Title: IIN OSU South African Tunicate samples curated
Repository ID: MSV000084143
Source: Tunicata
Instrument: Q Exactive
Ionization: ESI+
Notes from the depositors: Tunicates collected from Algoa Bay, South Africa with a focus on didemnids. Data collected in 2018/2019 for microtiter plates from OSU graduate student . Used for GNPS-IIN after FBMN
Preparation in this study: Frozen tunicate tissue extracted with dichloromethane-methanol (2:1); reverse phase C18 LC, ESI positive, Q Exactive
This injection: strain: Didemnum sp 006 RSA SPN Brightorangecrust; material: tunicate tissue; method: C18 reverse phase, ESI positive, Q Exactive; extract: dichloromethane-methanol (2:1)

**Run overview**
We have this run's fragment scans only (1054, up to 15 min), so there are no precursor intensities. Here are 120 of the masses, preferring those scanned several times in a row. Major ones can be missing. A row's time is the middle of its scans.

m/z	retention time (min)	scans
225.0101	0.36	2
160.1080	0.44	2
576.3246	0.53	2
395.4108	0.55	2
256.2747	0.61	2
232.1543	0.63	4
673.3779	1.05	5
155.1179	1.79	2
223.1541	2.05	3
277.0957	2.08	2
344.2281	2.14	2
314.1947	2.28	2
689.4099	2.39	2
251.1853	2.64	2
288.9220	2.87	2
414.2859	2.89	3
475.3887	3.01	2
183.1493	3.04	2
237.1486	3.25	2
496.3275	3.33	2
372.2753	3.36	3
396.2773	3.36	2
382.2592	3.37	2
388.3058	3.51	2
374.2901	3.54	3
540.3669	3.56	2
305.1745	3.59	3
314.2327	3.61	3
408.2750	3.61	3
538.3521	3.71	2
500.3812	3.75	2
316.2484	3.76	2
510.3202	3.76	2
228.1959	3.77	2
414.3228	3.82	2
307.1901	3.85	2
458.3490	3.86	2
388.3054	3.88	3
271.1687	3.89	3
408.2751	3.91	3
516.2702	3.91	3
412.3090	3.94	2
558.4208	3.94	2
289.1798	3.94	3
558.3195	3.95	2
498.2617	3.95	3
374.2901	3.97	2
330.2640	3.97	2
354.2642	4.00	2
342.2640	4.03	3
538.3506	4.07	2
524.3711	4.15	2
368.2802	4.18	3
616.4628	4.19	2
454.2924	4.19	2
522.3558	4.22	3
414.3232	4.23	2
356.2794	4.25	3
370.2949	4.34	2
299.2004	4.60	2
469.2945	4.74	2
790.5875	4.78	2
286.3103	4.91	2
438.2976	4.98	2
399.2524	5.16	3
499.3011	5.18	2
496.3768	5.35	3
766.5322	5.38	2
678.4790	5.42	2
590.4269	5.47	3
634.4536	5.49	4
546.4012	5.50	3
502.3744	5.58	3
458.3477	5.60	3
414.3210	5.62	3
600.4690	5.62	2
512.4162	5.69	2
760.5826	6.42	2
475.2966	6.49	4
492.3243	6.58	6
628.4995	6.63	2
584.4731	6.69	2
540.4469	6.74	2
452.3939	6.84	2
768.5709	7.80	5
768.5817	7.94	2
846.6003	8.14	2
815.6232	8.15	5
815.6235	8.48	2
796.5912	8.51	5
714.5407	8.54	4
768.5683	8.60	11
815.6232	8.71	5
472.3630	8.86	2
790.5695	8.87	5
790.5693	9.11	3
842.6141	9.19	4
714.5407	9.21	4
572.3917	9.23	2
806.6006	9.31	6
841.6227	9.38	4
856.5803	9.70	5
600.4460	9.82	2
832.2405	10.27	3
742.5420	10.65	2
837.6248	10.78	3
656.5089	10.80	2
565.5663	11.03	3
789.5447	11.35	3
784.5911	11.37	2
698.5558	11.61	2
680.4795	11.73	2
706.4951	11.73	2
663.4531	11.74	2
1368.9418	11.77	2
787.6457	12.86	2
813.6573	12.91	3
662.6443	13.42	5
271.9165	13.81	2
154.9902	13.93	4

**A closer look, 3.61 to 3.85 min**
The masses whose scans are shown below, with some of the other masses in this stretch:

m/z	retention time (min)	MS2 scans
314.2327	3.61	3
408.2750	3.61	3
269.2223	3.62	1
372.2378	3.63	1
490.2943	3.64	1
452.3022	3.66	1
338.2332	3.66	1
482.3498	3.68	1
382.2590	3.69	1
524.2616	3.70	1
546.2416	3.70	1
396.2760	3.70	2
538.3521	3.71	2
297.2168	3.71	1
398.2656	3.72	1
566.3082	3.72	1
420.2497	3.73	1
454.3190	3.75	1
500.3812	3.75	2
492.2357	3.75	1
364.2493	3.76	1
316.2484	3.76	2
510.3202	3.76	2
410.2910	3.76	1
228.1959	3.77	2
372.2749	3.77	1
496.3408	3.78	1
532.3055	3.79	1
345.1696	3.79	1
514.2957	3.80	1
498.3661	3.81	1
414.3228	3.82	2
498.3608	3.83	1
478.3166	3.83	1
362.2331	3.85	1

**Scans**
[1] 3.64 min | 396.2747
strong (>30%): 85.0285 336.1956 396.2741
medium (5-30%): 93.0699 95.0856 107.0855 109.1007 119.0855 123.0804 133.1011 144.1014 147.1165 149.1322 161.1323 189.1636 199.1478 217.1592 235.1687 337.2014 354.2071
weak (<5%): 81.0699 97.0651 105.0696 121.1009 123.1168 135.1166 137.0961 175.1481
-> Fragments are those of a acylcarnitine. Mass fits CAR 15:3;O, C22H37NO5, as [M+H]+.
Peak formulas, by exact mass:
- m/z 81.0699 C6H9+
- m/z 85.0285 C4H5O2+
- m/z 93.0699 C7H9+
- m/z 95.0856 C7H11+
- m/z 97.0651 C6H9O+
- m/z 105.0696 C8H9+
- m/z 107.0855 C8H11+
- m/z 109.1007 C8H13+
- m/z 119.0855 C9H11+
- m/z 121.1009 C9H13+
- m/z 123.0804 C8H11O+
- m/z 123.1168 C9H15+
- m/z 133.1011 C10H13+
- m/z 135.1166 C10H15+
- m/z 137.0961 C9H13O+
- m/z 144.1014 C7H14NO2+
- m/z 147.1165 C11H15+
- m/z 149.1322 C11H17+
- m/z 161.1323 C12H17+
- m/z 175.1481 C13H19+
- m/z 189.1636 C14H21+
- m/z 199.1478 C15H19+
- m/z 217.1592 C15H21O+
- m/z 235.1687 C15H23O2+
- m/z 396.2741 C22H38NO5+ precursor

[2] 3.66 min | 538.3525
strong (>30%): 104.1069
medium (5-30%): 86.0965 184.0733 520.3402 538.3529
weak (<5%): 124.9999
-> Likely the lipid LPC 18:1;O (C26H52NO8P, [M+H]+).
Peak formulas, by exact mass:
- m/z 86.0965 C5H12N+
- m/z 104.1069 C5H14NO+
- m/z 184.0733 C5H15NO4P+
- m/z 520.3402 C26H51NO7P+ loss of H2O
- m/z 538.3529 C26H53NO8P+ precursor

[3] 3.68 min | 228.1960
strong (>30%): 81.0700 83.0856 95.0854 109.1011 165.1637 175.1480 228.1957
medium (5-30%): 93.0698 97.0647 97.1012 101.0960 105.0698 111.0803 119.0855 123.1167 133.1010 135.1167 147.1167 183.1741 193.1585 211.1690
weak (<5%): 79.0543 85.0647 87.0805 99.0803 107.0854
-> Composition C13H26NO2+; not identified further.
Peak formulas, by exact mass:
- m/z 81.0700 C6H9+
- m/z 83.0856 C6H11+
- m/z 85.0647 C5H9O+
- m/z 93.0698 C7H9+
- m/z 95.0854 C7H11+
- m/z 97.0647 C6H9O+
- m/z 97.1012 C7H13+
- m/z 99.0803 C6H11O+
- m/z 101.0960 C6H13O+
- m/z 105.0698 C8H9+
- m/z 107.0854 C8H11+
- m/z 109.1011 C8H13+
- m/z 111.0803 C7H11O+
- m/z 119.0855 C9H11+
- m/z 123.1167 C9H15+
- m/z 133.1010 C10H13+
- m/z 135.1167 C10H15+
- m/z 147.1167 C11H15+
- m/z 165.1637 C12H21+ loss of CH5NO2
- m/z 175.1480 C13H19+ loss of 2 H2O + NH3
- m/z 183.1741 C12H23O+ loss of CH3NO
- m/z 193.1585 C13H21O+ loss of H2O + NH3
- m/z 211.1690 C13H23O2+ loss of NH3
- m/z 228.1957 C13H26NO2+ precursor

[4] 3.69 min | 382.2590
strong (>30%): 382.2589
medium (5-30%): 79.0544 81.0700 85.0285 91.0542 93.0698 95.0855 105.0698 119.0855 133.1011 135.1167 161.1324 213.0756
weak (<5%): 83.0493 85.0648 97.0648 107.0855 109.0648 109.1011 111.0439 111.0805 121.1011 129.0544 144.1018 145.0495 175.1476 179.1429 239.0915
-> [M+H]+ of CAR 14:3;O, C21H35NO5 (rule-based lipid annotation).
Peak formulas, by exact mass:
- m/z 79.0544 C6H7+
- m/z 81.0700 C6H9+
- m/z 83.0493 C5H7O+
- m/z 85.0285 C4H5O2+
- m/z 85.0648 C5H9O+
- m/z 91.0542 C7H7+
- m/z 93.0698 C7H9+
- m/z 95.0855 C7H11+
- m/z 97.0648 C6H9O+
- m/z 105.0698 C8H9+
- m/z 107.0855 C8H11+
- m/z 109.0648 C7H9O+
- m/z 109.1011 C8H13+
- m/z 111.0439 C6H7O2+
- m/z 111.0805 C7H11O+
- m/z 119.0855 C9H11+
- m/z 121.1011 C9H13+
- m/z 129.0544 C6H9O3+
- m/z 133.1011 C10H13+
- m/z 135.1167 C10H15+
- m/z 144.1018 C7H14NO2+
- m/z 145.0495 C6H9O4+
- m/z 161.1324 C12H17+
- m/z 175.1476 C13H19+
- m/z 179.1429 C12H19O+
- m/z 213.0756 C10H13O5+
- m/z 239.0915 C12H15O5+
- m/z 382.2589 C21H36NO5+ precursor

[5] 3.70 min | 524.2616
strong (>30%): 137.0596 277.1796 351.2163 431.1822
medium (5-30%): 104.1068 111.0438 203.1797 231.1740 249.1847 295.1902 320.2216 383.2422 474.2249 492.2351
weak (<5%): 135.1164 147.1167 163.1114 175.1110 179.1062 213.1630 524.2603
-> C23H43NO10P+; most likely C23H42NO10P as [M+H]+. No structure assigned. Another ion of the same compound would help confirm this.
Peak formulas, by exact mass:
- m/z 104.1068 C5H14NO+
- m/z 111.0438 C6H7O2+
- m/z 137.0596 C8H9O2+
- m/z 147.1167 C11H15+
- m/z 203.1797 C15H23+
- m/z 231.1740 C16H23O+
- m/z 249.1847 C16H25O2+
- m/z 277.1796 C17H25O3+
- m/z 295.1902 C17H27O4+
- m/z 320.2216 C19H30NO3+
- m/z 351.2163 C20H31O5+
- m/z 383.2422 C21H35O6+
- m/z 431.1822 C20H32O8P+
- m/z 474.2249 C22H37NO8P+
- m/z 492.2351 C22H39NO9P+ loss of CH4O
- m/z 524.2603 C23H43NO10P+ precursor

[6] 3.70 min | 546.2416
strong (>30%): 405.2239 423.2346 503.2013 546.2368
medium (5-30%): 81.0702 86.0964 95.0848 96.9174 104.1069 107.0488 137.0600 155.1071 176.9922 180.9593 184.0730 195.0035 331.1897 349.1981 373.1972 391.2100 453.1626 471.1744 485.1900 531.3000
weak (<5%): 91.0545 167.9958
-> Comes out with scan 5, and the two masses fit one molecule, C23H42NO10P, as [M+H]+ there and [M+Na]+ here. Without that clue: Precursor loses C2H8NO4P to 405.2239. Small ions: 155.1071 C9H15O2+, 104.1069 C5H14NO+, 95.0848 C7H11+, 86.0964 C5H12N+, 81.0702 C6H9+. Commonly read as 104.1069 (choline), though other structures fit.

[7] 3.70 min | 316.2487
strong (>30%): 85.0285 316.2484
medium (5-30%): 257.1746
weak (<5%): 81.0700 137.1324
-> [M+H]+ of CAR 10:0, C17H33NO4 (rule-based lipid annotation). Branching and the place of the chain on the backbone are not determined.
Peak formulas, by exact mass:
- m/z 85.0285 C4H5O2+
- m/z 257.1746 C14H25O4+ loss of C3H9N
- m/z 316.2484 C17H34NO4+ precursor

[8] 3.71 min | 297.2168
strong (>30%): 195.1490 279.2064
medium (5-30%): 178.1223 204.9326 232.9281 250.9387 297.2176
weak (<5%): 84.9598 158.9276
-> C16H29N2O3+; most likely C16H28N2O3 as [M+H]+. No structure assigned.
Peak formulas, by exact mass:
- m/z 178.1223 C11H16NO+
- m/z 195.1490 C11H19N2O+
- m/z 279.2064 C16H27N2O2+ loss of H2O
- m/z 297.2176 C16H29N2O3+ precursor

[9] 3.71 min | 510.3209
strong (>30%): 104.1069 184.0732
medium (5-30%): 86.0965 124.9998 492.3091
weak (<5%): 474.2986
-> A weak lead: LPC 16:1;O, C24H48NO8P, [M+H]+.
Peak formulas, by exact mass:
- m/z 86.0965 C5H12N+
- m/z 104.1069 C5H14NO+
- m/z 124.9998 C2H6O4P+
- m/z 184.0732 C5H15NO4P+
- m/z 474.2986 C24H45NO6P+ loss of 2 H2O
- m/z 492.3091 C24H47NO7P+ loss of H2O

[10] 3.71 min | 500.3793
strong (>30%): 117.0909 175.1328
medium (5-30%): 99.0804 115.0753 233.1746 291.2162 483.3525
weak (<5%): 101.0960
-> [M+NH4]+ of C24H50O9, probably PPG (8), CC(O)COC(C)COC(C)COC(C)COC(C)COC(C)COC(C)COC(C)CO.
Possible structures for C24H50O9 [M+NH4]+ (probability):
- PPG (8), CC(O)COC(C)COC(C)COC(C)COC(C)COC(C)COC(C)COC(C)CO, p=0.77
- OCCCOCCCOCCCOCCCOCCCOCCCOCCCOCCCO, p=0.05
- CC(O)COC(C)COC(C)COC(C)COCC(C)OCC(C)OCC(C)OCC(C)O, p=0.04
- something else, p=0.14
Peak formulas, by exact mass:
- m/z 99.0804 C6H11O+
- m/z 101.0960 C6H13O+
- m/z 115.0753 C6H11O2+
- m/z 117.0909 C6H13O2+
- m/z 175.1328 C9H19O3+
- m/z 233.1746 C12H25O4+
- m/z 483.3525 C24H51O9+ loss of NH3

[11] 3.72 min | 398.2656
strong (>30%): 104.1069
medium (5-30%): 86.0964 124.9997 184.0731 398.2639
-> A weak lead: LPC O-10:0, C18H40NO6P, [M+H]+.
Peak formulas, by exact mass:
- m/z 86.0964 C5H12N+
- m/z 104.1069 C5H14NO+
- m/z 124.9997 C2H6O4P+
- m/z 184.0731 C5H15NO4P+
- m/z 398.2639 C18H41NO6P+ precursor

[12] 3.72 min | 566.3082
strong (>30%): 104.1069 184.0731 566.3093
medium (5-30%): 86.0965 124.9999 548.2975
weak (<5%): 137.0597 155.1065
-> Tentative composition C26H49NO10P+.
Peak formulas, by exact mass:
- m/z 86.0965 C5H12N+
- m/z 104.1069 C5H14NO+
- m/z 124.9999 C2H6O4P+
- m/z 137.0597 C8H9O2+
- m/z 184.0731 C5H15NO4P+
- m/z 548.2975 C26H47NO9P+ loss of H2O
- m/z 566.3093 C26H49NO10P+ precursor

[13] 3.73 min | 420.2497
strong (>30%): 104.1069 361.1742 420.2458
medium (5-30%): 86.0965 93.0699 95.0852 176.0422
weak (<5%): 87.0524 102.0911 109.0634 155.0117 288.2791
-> A weak lead: LPC O-10:0, C18H40NO6P, [M+Na]+.
Peak formulas, by exact mass:
- m/z 86.0965 C5H12N+
- m/z 93.0699 C7H9+
- m/z 95.0852 C7H11+
- m/z 102.0911 C5H12NO+
- m/z 104.1069 C5H14NO+
- m/z 361.1742 C15H31NaO6P+ loss of C3H9N
- m/z 420.2458 C18H40NNaO6P+ precursor

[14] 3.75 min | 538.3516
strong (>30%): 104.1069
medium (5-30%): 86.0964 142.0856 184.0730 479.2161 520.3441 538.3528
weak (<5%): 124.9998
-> Likely the lipid LPC 18:1;O (C26H52NO8P, [M+H]+).
Peak formulas, by exact mass:
- m/z 86.0964 C5H12N+
- m/z 104.1069 C5H14NO+
- m/z 142.0856 C7H12NO2+
- m/z 184.0730 C5H15NO4P+
- m/z 538.3528 C26H53NO8P+ precursor

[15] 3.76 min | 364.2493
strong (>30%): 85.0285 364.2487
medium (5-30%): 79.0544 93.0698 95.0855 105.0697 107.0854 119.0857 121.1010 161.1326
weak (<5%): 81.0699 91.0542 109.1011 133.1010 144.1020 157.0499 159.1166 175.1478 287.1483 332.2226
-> [M+H]+ of CAR 14:4, C21H33NO4 (rule-based lipid annotation).
Peak formulas, by exact mass:
- m/z 79.0544 C6H7+
- m/z 81.0699 C6H9+
- m/z 85.0285 C4H5O2+
- m/z 93.0698 C7H9+
- m/z 95.0855 C7H11+
- m/z 105.0697 C8H9+
- m/z 107.0854 C8H11+
- m/z 119.0857 C9H11+
- m/z 121.1010 C9H13+
- m/z 133.1010 C10H13+
- m/z 161.1326 C12H17+
- m/z 175.1478 C13H19+
- m/z 364.2487 C21H34NO4+ precursor

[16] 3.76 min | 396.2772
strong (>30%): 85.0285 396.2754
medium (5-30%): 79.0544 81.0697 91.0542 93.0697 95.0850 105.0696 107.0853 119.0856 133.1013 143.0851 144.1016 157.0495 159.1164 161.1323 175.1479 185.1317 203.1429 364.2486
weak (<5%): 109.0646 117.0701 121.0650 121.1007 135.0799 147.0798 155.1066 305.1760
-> Small ions: 161.1323 C12H17+, 159.1164 C12H15+, 143.0851 C11H11+, 133.1013 C10H13+, 119.0856 C9H11+, 117.0701 C9H9+, 107.0853 C8H11+, 105.0696 C8H9+, 95.0850 C7H11+, 93.0697 C7H9+, 91.0542 C7H7+, 85.0285 C4H5O2+, 81.0697 C6H9+, 79.0544 C6H7+. Tentative formulas, best first: C19H42NO5S+, score 0.14.

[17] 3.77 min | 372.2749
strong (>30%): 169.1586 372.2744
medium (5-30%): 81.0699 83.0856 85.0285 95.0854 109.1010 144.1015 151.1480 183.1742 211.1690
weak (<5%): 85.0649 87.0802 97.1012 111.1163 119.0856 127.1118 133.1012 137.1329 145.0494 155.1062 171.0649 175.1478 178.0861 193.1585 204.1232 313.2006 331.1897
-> Fragments are those of a acylcarnitine. Mass fits CAR 13:1;O, C20H37NO5, as [M+H]+.
Peak formulas, by exact mass:
- m/z 81.0699 C6H9+
- m/z 83.0856 C6H11+
- m/z 85.0285 C4H5O2+
- m/z 87.0802 C5H11O+
- m/z 95.0854 C7H11+
- m/z 97.1012 C7H13+
- m/z 109.1010 C8H13+
- m/z 127.1118 C8H15O+
- m/z 144.1015 C7H14NO2+
- m/z 145.0494 C6H9O4+
- m/z 151.1480 C11H19+
- m/z 155.1062 C9H15O2+
- m/z 169.1586 C11H21O+
- m/z 171.0649 C8H11O4+
- m/z 175.1478 C13H19+
- m/z 178.0861 C10H12NO2+
- m/z 183.1742 C12H23O+
- m/z 193.1585 C13H21O+
- m/z 204.1232 C9H18NO4+
- m/z 211.1690 C13H23O2+
- m/z 313.2006 C17H29O5+ loss of C3H9N
- m/z 372.2744 C20H38NO5+ precursor

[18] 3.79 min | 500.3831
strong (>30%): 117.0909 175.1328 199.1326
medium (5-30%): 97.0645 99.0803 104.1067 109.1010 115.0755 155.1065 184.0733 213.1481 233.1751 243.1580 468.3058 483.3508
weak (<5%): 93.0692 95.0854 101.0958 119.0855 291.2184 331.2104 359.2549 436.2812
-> Small ions: 115.0755 C6H11O2+, 109.1010 C8H13+, 104.1067 C5H14NO+. Commonly read as 104.1067 (choline), though other structures fit.

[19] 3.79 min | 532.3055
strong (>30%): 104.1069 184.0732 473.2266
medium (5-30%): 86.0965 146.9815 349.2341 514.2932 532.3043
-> Precursor loses H2O to 514.2932. Small ions: 104.1069 C5H14NO+, 86.0965 C5H12N+. Commonly read as 104.1069 (choline), though other structures fit.

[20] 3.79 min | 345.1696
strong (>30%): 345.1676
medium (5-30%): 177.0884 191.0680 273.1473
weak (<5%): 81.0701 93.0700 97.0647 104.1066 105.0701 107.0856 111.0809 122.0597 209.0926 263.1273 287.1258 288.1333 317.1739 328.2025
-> Tentative composition C20H25O5+.
Peak formulas, by exact mass:
- m/z 81.0701 C6H9+
- m/z 93.0700 C7H9+
- m/z 97.0647 C6H9O+
- m/z 105.0701 C8H9+
- m/z 107.0856 C8H11+
- m/z 111.0809 C7H11O+
- m/z 263.1273 C15H19O4+ loss of C5H6O
- m/z 273.1473 C17H21O3+ loss of C3H4O2
- m/z 317.1739 C19H25O4+ loss of CO
- m/z 345.1676 C20H25O5+ precursor

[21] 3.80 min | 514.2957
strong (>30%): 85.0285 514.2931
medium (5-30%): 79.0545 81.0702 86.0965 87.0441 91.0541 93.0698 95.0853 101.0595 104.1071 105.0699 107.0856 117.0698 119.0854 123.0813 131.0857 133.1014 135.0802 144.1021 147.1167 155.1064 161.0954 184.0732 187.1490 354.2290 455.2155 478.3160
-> Small ions: 147.1167 C11H15+, 144.1021 C7H14NO2+, 133.1014 C10H13+, 131.0857 C10H11+, 119.0854 C9H11+, 117.0698 C9H9+, 107.0856 C8H11+, 105.0699 C8H9+, 104.1071 C5H14NO+, 95.0853 C7H11+, 93.0698 C7H9+, 91.0541 C7H7+, 87.0441 C4H7O2+, 86.0965 C5H12N+, 85.0285 C4H5O2+, 81.0702 C6H9+, 79.0545 C6H7+. Commonly read as 104.1071 (choline), 91.0541 (benzyl or tropylium), though other structures fit. Tentative formulas, best first: C33H40NO4+, score 0.45.

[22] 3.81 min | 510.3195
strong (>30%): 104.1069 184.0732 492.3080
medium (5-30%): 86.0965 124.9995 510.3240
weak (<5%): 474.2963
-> A weak lead: LPC 16:1;O, C24H48NO8P, [M+H]+.
Peak formulas, by exact mass:
- m/z 86.0965 C5H12N+
- m/z 104.1069 C5H14NO+
- m/z 124.9995 C2H6O4P+
- m/z 184.0732 C5H15NO4P+
- m/z 474.2963 C24H45NO6P+ loss of 2 H2O
- m/z 492.3080 C24H47NO7P+ loss of H2O
- m/z 510.3240 C24H49NO8P+ precursor

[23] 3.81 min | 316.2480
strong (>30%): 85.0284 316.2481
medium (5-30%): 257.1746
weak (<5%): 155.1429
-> acylcarnitine; CAR 10:0; C17H33NO4; [M+H]+.
Peak formulas, by exact mass:
- m/z 85.0284 C4H5O2+
- m/z 155.1429 C10H19O+
- m/z 257.1746 C14H25O4+ loss of C3H9N
- m/z 316.2481 C17H34NO4+ precursor

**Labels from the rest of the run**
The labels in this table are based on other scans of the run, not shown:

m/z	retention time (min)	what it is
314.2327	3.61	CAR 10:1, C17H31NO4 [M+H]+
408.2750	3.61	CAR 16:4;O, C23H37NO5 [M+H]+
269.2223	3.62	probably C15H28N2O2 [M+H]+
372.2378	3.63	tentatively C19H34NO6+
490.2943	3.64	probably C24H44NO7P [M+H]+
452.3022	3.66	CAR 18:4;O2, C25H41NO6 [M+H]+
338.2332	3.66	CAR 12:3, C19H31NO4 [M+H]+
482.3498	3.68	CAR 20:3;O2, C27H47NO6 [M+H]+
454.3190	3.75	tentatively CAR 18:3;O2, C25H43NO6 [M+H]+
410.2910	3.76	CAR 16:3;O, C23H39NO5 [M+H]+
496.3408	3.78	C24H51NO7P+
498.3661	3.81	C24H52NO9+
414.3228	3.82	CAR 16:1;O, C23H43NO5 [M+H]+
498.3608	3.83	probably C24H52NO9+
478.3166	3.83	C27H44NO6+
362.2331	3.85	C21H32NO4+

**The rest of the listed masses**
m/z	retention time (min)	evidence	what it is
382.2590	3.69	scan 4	CAR 14:3;O, C21H35NO5 [M+H]+
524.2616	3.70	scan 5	probably C23H42NO10P [M+H]+
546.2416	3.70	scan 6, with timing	probably [M+Na]+ of the molecule that gives 524.2616 (C23H42NO10P)
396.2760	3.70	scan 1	CAR 15:3;O, C22H37NO5 [M+H]+
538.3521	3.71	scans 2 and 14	likely LPC 18:1;O, C26H52NO8P [M+H]+
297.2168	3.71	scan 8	probably C16H28N2O3 [M+H]+
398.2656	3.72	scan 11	tentatively LPC O-10:0, C18H40NO6P [M+H]+, often an added standard
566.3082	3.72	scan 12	tentatively C26H49NO10P+
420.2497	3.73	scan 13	tentatively LPC O-10:0, C18H40NO6P [M+Na]+, often an added standard
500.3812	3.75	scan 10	likely PPG (8), C24H50O9 [M+NH4]+, usually a lab contaminant
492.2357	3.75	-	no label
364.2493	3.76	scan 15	CAR 14:4, C21H33NO4 [M+H]+
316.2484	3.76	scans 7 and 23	CAR 10:0, C17H33NO4 [M+H]+
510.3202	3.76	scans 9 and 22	tentatively LPC 16:1;O, C24H48NO8P [M+H]+
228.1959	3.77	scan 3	C13H26NO2+
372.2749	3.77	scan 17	CAR 13:1;O, C20H37NO5 [M+H]+
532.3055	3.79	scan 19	no label
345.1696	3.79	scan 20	tentatively C20H25O5+
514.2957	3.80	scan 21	no label

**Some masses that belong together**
- At 3.70 min, 2 masses probably come from one molecule, C23H42NO10P: 524.2616 [M+H]+ and 546.2416 [M+Na]+.